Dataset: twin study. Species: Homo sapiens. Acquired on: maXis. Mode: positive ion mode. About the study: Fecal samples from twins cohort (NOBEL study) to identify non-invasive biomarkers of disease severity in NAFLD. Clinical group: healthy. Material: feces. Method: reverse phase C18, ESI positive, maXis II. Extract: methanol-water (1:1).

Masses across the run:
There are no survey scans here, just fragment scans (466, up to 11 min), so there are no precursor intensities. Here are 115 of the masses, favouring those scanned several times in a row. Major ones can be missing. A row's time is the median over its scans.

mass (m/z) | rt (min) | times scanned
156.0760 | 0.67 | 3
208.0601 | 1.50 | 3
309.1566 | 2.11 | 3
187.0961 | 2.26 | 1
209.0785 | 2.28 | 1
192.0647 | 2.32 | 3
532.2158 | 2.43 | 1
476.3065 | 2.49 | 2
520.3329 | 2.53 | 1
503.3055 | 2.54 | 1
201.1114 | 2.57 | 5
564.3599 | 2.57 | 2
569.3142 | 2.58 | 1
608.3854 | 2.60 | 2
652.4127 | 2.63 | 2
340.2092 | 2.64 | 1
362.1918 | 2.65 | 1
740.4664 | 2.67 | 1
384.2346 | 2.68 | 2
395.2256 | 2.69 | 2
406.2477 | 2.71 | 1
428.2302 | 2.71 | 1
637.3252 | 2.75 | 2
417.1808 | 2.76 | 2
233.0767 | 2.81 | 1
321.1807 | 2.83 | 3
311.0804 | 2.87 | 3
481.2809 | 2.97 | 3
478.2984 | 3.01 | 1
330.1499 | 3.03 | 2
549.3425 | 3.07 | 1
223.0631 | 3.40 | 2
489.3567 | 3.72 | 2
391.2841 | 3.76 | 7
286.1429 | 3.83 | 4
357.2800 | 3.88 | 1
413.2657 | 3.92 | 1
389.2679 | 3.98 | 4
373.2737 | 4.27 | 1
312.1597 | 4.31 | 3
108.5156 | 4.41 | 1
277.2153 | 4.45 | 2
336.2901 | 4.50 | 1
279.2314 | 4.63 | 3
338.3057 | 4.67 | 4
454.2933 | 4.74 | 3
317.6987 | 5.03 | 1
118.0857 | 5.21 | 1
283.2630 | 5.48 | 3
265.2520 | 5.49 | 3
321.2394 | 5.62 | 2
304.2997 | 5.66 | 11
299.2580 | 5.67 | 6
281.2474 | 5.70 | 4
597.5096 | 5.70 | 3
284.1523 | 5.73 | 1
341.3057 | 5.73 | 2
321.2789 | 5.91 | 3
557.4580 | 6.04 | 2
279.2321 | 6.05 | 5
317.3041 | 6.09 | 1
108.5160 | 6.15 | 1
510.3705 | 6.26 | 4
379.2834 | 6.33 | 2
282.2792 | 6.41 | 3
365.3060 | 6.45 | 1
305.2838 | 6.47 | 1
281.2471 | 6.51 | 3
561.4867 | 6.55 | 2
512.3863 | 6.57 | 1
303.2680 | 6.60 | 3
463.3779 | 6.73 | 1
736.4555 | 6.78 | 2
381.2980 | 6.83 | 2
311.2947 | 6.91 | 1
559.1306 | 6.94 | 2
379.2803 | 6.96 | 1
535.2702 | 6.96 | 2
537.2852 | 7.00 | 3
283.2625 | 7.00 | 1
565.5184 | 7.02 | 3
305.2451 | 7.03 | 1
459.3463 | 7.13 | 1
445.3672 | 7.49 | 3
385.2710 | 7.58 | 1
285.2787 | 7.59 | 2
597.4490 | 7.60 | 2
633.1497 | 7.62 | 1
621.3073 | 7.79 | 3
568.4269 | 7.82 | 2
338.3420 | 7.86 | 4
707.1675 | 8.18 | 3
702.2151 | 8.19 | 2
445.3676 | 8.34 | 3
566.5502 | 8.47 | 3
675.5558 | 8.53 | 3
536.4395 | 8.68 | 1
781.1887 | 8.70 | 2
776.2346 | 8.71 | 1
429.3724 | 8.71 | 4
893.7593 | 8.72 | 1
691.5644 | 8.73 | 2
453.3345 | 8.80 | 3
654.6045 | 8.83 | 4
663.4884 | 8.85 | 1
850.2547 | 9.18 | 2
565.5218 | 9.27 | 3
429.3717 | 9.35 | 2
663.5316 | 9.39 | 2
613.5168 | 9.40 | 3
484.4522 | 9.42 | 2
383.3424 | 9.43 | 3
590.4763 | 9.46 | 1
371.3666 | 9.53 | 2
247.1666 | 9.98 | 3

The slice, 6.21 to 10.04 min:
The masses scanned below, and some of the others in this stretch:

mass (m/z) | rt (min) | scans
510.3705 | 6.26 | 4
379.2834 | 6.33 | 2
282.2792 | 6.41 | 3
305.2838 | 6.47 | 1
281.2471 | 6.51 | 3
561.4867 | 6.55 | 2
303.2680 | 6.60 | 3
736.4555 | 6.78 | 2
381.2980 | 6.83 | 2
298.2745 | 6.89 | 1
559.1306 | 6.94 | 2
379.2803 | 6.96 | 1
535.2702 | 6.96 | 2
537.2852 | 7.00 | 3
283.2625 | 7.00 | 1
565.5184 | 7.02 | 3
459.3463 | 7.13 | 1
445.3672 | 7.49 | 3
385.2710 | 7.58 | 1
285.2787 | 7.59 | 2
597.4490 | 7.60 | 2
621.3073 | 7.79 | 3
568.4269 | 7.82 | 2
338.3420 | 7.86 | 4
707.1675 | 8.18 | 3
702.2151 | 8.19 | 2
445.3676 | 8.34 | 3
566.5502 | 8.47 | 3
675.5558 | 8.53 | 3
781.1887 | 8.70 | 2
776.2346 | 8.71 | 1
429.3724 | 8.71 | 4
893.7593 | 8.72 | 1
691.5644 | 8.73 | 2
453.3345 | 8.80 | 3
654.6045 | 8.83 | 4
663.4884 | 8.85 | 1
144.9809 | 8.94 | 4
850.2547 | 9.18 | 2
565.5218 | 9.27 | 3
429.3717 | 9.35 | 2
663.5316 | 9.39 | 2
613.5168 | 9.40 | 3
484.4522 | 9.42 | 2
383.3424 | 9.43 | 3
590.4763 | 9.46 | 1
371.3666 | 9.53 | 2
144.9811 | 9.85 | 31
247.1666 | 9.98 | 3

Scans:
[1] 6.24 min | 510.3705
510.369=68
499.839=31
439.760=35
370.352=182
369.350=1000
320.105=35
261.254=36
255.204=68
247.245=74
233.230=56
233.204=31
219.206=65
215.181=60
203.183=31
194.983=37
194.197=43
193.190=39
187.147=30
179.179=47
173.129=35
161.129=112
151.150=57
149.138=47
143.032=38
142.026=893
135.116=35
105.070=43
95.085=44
[M+H]+ of C29H52NO4P; a weak lead is CC(C)CCCC(C)C1CCC2C3CC=C4CC(OP(=O)(O)OCCN)CCC4(C)C3CCC12C or something close to it. A better scan would help confirm this. Estimated probability 0.69.
Chance of each structure for C29H52NO4P [M+H]+:
- CC(C)CCCC(C)C1CCC2C3CC=C4CC(OP(=O)(O)OCCN)CCC4(C)C3CCC12C (0.36)
- other (0.64)
Peak formulas, by exact mass:
- 95.085 C7H11+
- 105.070 C8H9+
- 142.026 C2H9NO4P+
- 179.179 C13H23+
- 369.350 C27H45+
- 510.369 precursor

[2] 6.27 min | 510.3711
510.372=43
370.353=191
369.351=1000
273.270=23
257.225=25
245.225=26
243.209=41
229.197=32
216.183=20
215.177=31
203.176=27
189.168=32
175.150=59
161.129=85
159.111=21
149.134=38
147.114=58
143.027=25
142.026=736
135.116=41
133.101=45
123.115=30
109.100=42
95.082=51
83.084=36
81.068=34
[M+H]+ of C29H52NO4P; a weak lead is CC(C)CCCC(C)C1CCC2C3CC=C4CC(OP(=O)(O)OCCN)CCC4(C)C3CCC12C or something close to it. A better scan would help confirm this. Estimated probability 0.69.
Chance of each structure:
- CC(C)CCCC(C)C1CCC2C3CC=C4CC(OP(=O)(O)OCCN)CCC4(C)C3CCC12C as [M+H]+ (0.28)
- CC(C)CCCC(C)C1CCC2C3CC=C4CC(OP5(=O)OCCO5)CCC4(C)C3CCC12C as [M+NH4]+ (0.06)
- other (0.66)
Peak formulas, by exact mass:
- 109.100 C8H13+
- 133.101 C10H13+
- 135.116 C10H15+
- 142.026 C2H9NO4P+
- 243.209 C18H27+
- 369.351 C27H45+
- 510.372 precursor

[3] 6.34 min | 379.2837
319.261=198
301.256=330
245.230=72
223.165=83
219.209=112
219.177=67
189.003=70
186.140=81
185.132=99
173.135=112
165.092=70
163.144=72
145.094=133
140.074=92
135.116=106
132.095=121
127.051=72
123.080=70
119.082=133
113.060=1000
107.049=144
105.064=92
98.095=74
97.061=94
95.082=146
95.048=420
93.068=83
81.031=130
Best ion formula, uncertain: C23H39O4+. Estimated probability 0.81.
Peak formulas, by exact mass:
- 95.048 C6H7O+
- 107.049 C7H7O+
- 113.060 C6H9O2+
- 123.080 C8H11O+
- 135.116 C10H15+
- 185.132 C14H17+
- 219.209 C16H27+
- 319.261 C21H35O2+

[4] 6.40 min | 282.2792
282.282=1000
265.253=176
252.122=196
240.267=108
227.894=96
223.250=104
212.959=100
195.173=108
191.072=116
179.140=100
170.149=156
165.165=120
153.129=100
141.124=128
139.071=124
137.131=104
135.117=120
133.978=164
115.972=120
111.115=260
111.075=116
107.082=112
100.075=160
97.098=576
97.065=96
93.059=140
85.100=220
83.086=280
Mass differences fit NH3 to 265.253. Low-mass fragments fit 137.131 C10H17+, 97.065 C6H9O+, 83.086 C6H11+.

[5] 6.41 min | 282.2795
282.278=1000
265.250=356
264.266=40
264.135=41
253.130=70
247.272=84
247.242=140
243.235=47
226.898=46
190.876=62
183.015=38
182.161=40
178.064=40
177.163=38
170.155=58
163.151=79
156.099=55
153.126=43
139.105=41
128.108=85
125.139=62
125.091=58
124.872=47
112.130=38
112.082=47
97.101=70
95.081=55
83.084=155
A weak lead: FA 18:1 amide, C18H35NO, [M+H]+.

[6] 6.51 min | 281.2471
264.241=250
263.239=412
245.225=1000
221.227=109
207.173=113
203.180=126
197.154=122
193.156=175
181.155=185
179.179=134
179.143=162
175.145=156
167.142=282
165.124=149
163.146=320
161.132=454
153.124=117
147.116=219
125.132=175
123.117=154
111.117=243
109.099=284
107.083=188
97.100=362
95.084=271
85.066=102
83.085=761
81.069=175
Ion C18H33O2+, likely [M+H]+ of C18H32O2; structure open. A better scan would help confirm this. Estimated probability 0.72.
Peak formulas, by exact mass:
- 81.069 C6H9+
- 83.085 C6H11+
- 97.100 C7H13+
- 111.117 C8H15+
- 125.132 C9H17+
- 147.116 C11H15+
- 167.142 C11H19O+
- 179.143 C12H19O+
- 179.179 C13H23+
- 197.154 C12H21O2+
- 203.180 C15H23+
- 207.173 C14H23O+
- 221.227 C16H29+
- 245.225 C18H29+

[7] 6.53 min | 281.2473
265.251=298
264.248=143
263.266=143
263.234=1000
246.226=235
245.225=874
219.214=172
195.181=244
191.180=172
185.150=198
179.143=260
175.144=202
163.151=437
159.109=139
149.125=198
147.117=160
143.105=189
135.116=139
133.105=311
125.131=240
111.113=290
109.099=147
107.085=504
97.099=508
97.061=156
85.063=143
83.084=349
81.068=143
Ion formula C18H33O2+; adduct and structure open. Some main peaks are unassigned, so the spectrum may be mixed.

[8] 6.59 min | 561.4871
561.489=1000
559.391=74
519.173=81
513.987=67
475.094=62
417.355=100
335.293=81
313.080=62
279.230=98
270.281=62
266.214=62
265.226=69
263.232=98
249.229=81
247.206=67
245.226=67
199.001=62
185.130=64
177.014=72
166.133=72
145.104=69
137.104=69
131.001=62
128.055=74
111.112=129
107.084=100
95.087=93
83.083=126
Comes out with scan 6, and the two masses fit one molecule, C18H32O2, as [M+H]+ there and [2M+H]+ here. The ion is then C36H65O4+.

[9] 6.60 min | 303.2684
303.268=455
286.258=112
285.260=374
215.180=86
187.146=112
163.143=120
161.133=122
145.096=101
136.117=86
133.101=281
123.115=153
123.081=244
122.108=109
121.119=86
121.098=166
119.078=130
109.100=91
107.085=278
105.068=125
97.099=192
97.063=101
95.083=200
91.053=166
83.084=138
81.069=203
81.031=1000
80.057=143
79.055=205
Ion formula C21H35O+; adduct and structure open. A better scan would help confirm this. Some main peaks are unassigned, so the spectrum may be mixed.

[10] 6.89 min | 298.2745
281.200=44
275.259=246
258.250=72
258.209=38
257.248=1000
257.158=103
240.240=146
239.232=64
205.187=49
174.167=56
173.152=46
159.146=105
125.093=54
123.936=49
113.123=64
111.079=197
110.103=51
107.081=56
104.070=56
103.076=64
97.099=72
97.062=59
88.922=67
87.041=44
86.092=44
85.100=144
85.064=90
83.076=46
Ion formula C18H36NO2+; adduct and structure open. Estimated probability 0.96.
Peak formulas, by exact mass:
- 85.064 C5H9O+
- 104.070 C4H10NO2+
- 111.079 C7H11O+
- 257.248 C16H33O2+

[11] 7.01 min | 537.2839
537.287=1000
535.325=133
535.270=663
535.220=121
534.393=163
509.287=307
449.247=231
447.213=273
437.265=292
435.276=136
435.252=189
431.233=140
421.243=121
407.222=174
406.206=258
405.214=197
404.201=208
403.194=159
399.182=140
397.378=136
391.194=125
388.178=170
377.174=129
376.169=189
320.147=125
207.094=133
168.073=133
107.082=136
Best ion formula, uncertain: C33H37N4O3+. A better scan would help confirm this.

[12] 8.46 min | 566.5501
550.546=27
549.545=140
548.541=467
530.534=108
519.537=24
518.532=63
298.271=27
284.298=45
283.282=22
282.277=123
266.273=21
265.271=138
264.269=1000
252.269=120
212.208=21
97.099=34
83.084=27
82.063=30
ceramide; Cer 18:1;O2/18:0; C36H71NO3; [M+H]+. Double-bond positions are not determined.
Peak formulas, by exact mass:
- 252.269 C17H34N+
- 264.269 C18H34N+
- 282.277 C18H36NO+
- 548.541 C36H70NO2+

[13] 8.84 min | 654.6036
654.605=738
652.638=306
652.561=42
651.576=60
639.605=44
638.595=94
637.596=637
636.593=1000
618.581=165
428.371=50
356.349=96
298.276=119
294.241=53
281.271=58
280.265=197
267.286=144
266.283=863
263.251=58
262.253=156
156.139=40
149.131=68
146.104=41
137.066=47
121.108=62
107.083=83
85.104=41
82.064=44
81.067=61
Ion C40H80NO5+, likely [M+H]+ of C40H79NO5; structure open. Estimated probability 0.97.
Peak formulas, by exact mass:
- 149.131 C11H17+
- 262.253 C18H32N+
- 266.283 C18H36N+
- 294.241 C18H32NO2+
- 356.349 C22H46NO2+
- 428.371 C25H50NO4+
- 618.581 C40H76NO3+
- 636.593 C40H78NO4+
- 654.605 precursor

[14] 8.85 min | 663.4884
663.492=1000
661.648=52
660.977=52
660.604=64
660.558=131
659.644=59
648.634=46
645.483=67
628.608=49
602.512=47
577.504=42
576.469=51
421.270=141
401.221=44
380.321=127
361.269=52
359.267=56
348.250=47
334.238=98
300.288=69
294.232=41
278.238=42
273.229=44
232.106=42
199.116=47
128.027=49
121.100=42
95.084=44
Ion formula C36H68N2NaO7+; adduct and structure open. A better scan would help confirm this.

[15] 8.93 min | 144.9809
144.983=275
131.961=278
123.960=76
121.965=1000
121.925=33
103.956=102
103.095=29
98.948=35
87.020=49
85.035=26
Reads as inorganic or metal-containing ion. Estimated probability 0.80.

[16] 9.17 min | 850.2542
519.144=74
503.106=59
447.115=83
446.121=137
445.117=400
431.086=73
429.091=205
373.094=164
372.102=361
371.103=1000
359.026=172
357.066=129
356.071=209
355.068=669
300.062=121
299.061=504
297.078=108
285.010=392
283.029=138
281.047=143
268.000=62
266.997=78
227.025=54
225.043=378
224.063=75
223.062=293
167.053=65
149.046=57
Reads as siloxane background ion. Estimated probability 0.95.

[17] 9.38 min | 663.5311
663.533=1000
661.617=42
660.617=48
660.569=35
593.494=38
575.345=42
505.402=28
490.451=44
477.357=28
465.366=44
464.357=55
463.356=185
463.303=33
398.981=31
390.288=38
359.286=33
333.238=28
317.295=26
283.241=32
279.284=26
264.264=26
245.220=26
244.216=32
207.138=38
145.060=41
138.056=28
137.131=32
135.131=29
Low-mass fragments fit 145.060 C5H9N2O3+, 137.131 C10H17+.

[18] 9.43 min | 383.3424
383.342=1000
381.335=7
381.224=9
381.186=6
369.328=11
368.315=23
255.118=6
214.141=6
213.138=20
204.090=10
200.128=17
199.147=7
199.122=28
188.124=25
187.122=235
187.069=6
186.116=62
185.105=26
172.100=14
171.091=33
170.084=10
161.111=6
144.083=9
Best ion formula, uncertain: C26H43N2+. Estimated probability 0.82.
Peak formulas, by exact mass:
- 171.091 C11H11N2+
- 186.116 C12H14N2+•
- 187.122 C12H15N2+
- 199.122 C13H15N2+
- 213.138 C14H17N2+
- 383.342 precursor

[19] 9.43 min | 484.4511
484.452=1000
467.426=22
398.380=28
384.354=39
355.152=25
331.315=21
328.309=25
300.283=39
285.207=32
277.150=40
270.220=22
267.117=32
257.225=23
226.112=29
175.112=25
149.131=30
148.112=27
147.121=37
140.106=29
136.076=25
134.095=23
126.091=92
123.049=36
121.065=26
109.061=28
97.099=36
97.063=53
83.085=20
Best ion formula, uncertain: C33H58NO+.

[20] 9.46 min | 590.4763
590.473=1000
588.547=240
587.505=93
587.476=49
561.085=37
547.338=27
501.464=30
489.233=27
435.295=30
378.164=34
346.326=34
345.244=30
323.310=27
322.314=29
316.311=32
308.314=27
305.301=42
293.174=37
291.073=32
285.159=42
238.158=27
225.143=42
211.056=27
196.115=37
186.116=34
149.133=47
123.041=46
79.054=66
Best ion formula, uncertain: C34H65NNaO5+. This ion alone may not settle the call.

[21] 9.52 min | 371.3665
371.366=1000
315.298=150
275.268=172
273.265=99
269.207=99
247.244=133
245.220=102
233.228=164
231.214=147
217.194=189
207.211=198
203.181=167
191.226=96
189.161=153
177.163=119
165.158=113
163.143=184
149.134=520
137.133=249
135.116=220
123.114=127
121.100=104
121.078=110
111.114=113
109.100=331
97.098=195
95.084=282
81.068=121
Ion formula C27H47+; adduct and structure open.

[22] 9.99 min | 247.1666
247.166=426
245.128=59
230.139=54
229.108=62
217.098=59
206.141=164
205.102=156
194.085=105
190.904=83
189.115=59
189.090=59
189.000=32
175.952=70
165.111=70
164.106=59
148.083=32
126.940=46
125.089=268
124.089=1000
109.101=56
Best ion formula, uncertain: C12H19N6+. A better scan would help confirm this. Some main peaks are unassigned, so the spectrum may be mixed.

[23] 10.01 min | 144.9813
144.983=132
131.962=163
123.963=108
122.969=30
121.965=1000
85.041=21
Reads as inorganic or metal-containing ion. Estimated probability 0.80.

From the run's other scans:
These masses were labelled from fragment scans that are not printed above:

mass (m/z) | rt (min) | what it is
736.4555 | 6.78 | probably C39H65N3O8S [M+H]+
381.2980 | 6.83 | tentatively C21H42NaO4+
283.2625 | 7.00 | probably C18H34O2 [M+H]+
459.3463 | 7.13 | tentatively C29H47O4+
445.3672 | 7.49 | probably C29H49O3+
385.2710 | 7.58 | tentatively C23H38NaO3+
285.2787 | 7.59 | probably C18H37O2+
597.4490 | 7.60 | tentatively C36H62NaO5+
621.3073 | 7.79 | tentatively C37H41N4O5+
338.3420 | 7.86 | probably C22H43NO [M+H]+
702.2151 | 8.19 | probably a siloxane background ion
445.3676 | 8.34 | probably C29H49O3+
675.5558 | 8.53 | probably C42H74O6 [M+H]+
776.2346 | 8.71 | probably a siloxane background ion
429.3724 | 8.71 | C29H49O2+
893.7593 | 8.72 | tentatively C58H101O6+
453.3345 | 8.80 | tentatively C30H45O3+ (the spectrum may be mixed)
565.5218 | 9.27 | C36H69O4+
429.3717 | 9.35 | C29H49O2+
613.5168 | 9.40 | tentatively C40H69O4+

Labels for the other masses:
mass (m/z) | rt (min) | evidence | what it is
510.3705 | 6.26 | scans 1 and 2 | tentatively CC(C)CCCC(C)C1CCC2C3CC=C4CC(OP(=O)(O)OCCN)CCC4(C)C3CCC12C or an isomer, C29H52NO4P [M+H]+
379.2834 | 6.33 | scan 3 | tentatively C23H39O4+
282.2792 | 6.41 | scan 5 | tentatively FA 18:1 amide, C18H35NO [M+H]+, usually a lab contaminant
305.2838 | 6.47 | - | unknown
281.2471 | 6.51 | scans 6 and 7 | probably C18H32O2 [M+H]+
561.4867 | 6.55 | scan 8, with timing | probably [2M+H]+ of the molecule that gives 281.2471 (C18H32O2)
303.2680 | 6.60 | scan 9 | probably C21H35O+ (the spectrum may be mixed)
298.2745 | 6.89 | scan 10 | C18H36NO2+
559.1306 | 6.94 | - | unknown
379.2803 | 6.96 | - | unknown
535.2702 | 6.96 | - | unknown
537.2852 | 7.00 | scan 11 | tentatively C33H37N4O3+
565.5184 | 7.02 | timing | probably [2M+H]+ of the molecule that gives 283.2625 (C18H34O2)
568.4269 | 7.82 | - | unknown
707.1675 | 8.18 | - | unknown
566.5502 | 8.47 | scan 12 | Cer 18:1;O2/18:0, C36H71NO3 [M+H]+
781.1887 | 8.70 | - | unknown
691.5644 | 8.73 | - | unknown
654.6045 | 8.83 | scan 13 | probably C40H79NO5 [M+H]+
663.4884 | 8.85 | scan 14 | probably C36H68N2NaO7+
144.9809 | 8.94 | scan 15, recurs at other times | probably an inorganic or metal-containing ion (perhaps background, or a peak's tail)
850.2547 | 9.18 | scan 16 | probably a siloxane background ion
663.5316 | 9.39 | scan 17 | unknown
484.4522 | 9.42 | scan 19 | tentatively C33H58NO+
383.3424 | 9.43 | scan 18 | tentatively C26H43N2+
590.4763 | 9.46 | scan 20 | tentatively C34H65NNaO5+
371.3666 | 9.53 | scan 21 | probably C27H47+
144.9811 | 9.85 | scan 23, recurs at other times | probably an inorganic or metal-containing ion (perhaps background, or a peak's tail)
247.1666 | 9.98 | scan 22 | tentatively C12H19N6+ (the spectrum may be mixed)

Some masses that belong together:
- At 6.51 min, 2 masses probably come from one molecule, C18H32O2: 281.2471 [M+H]+ and 561.4867 [2M+H]+.
- At 7.00 min, 2 masses probably come from one molecule, C18H34O2: 283.2625 [M+H]+ and 565.5184 [2M+H]+.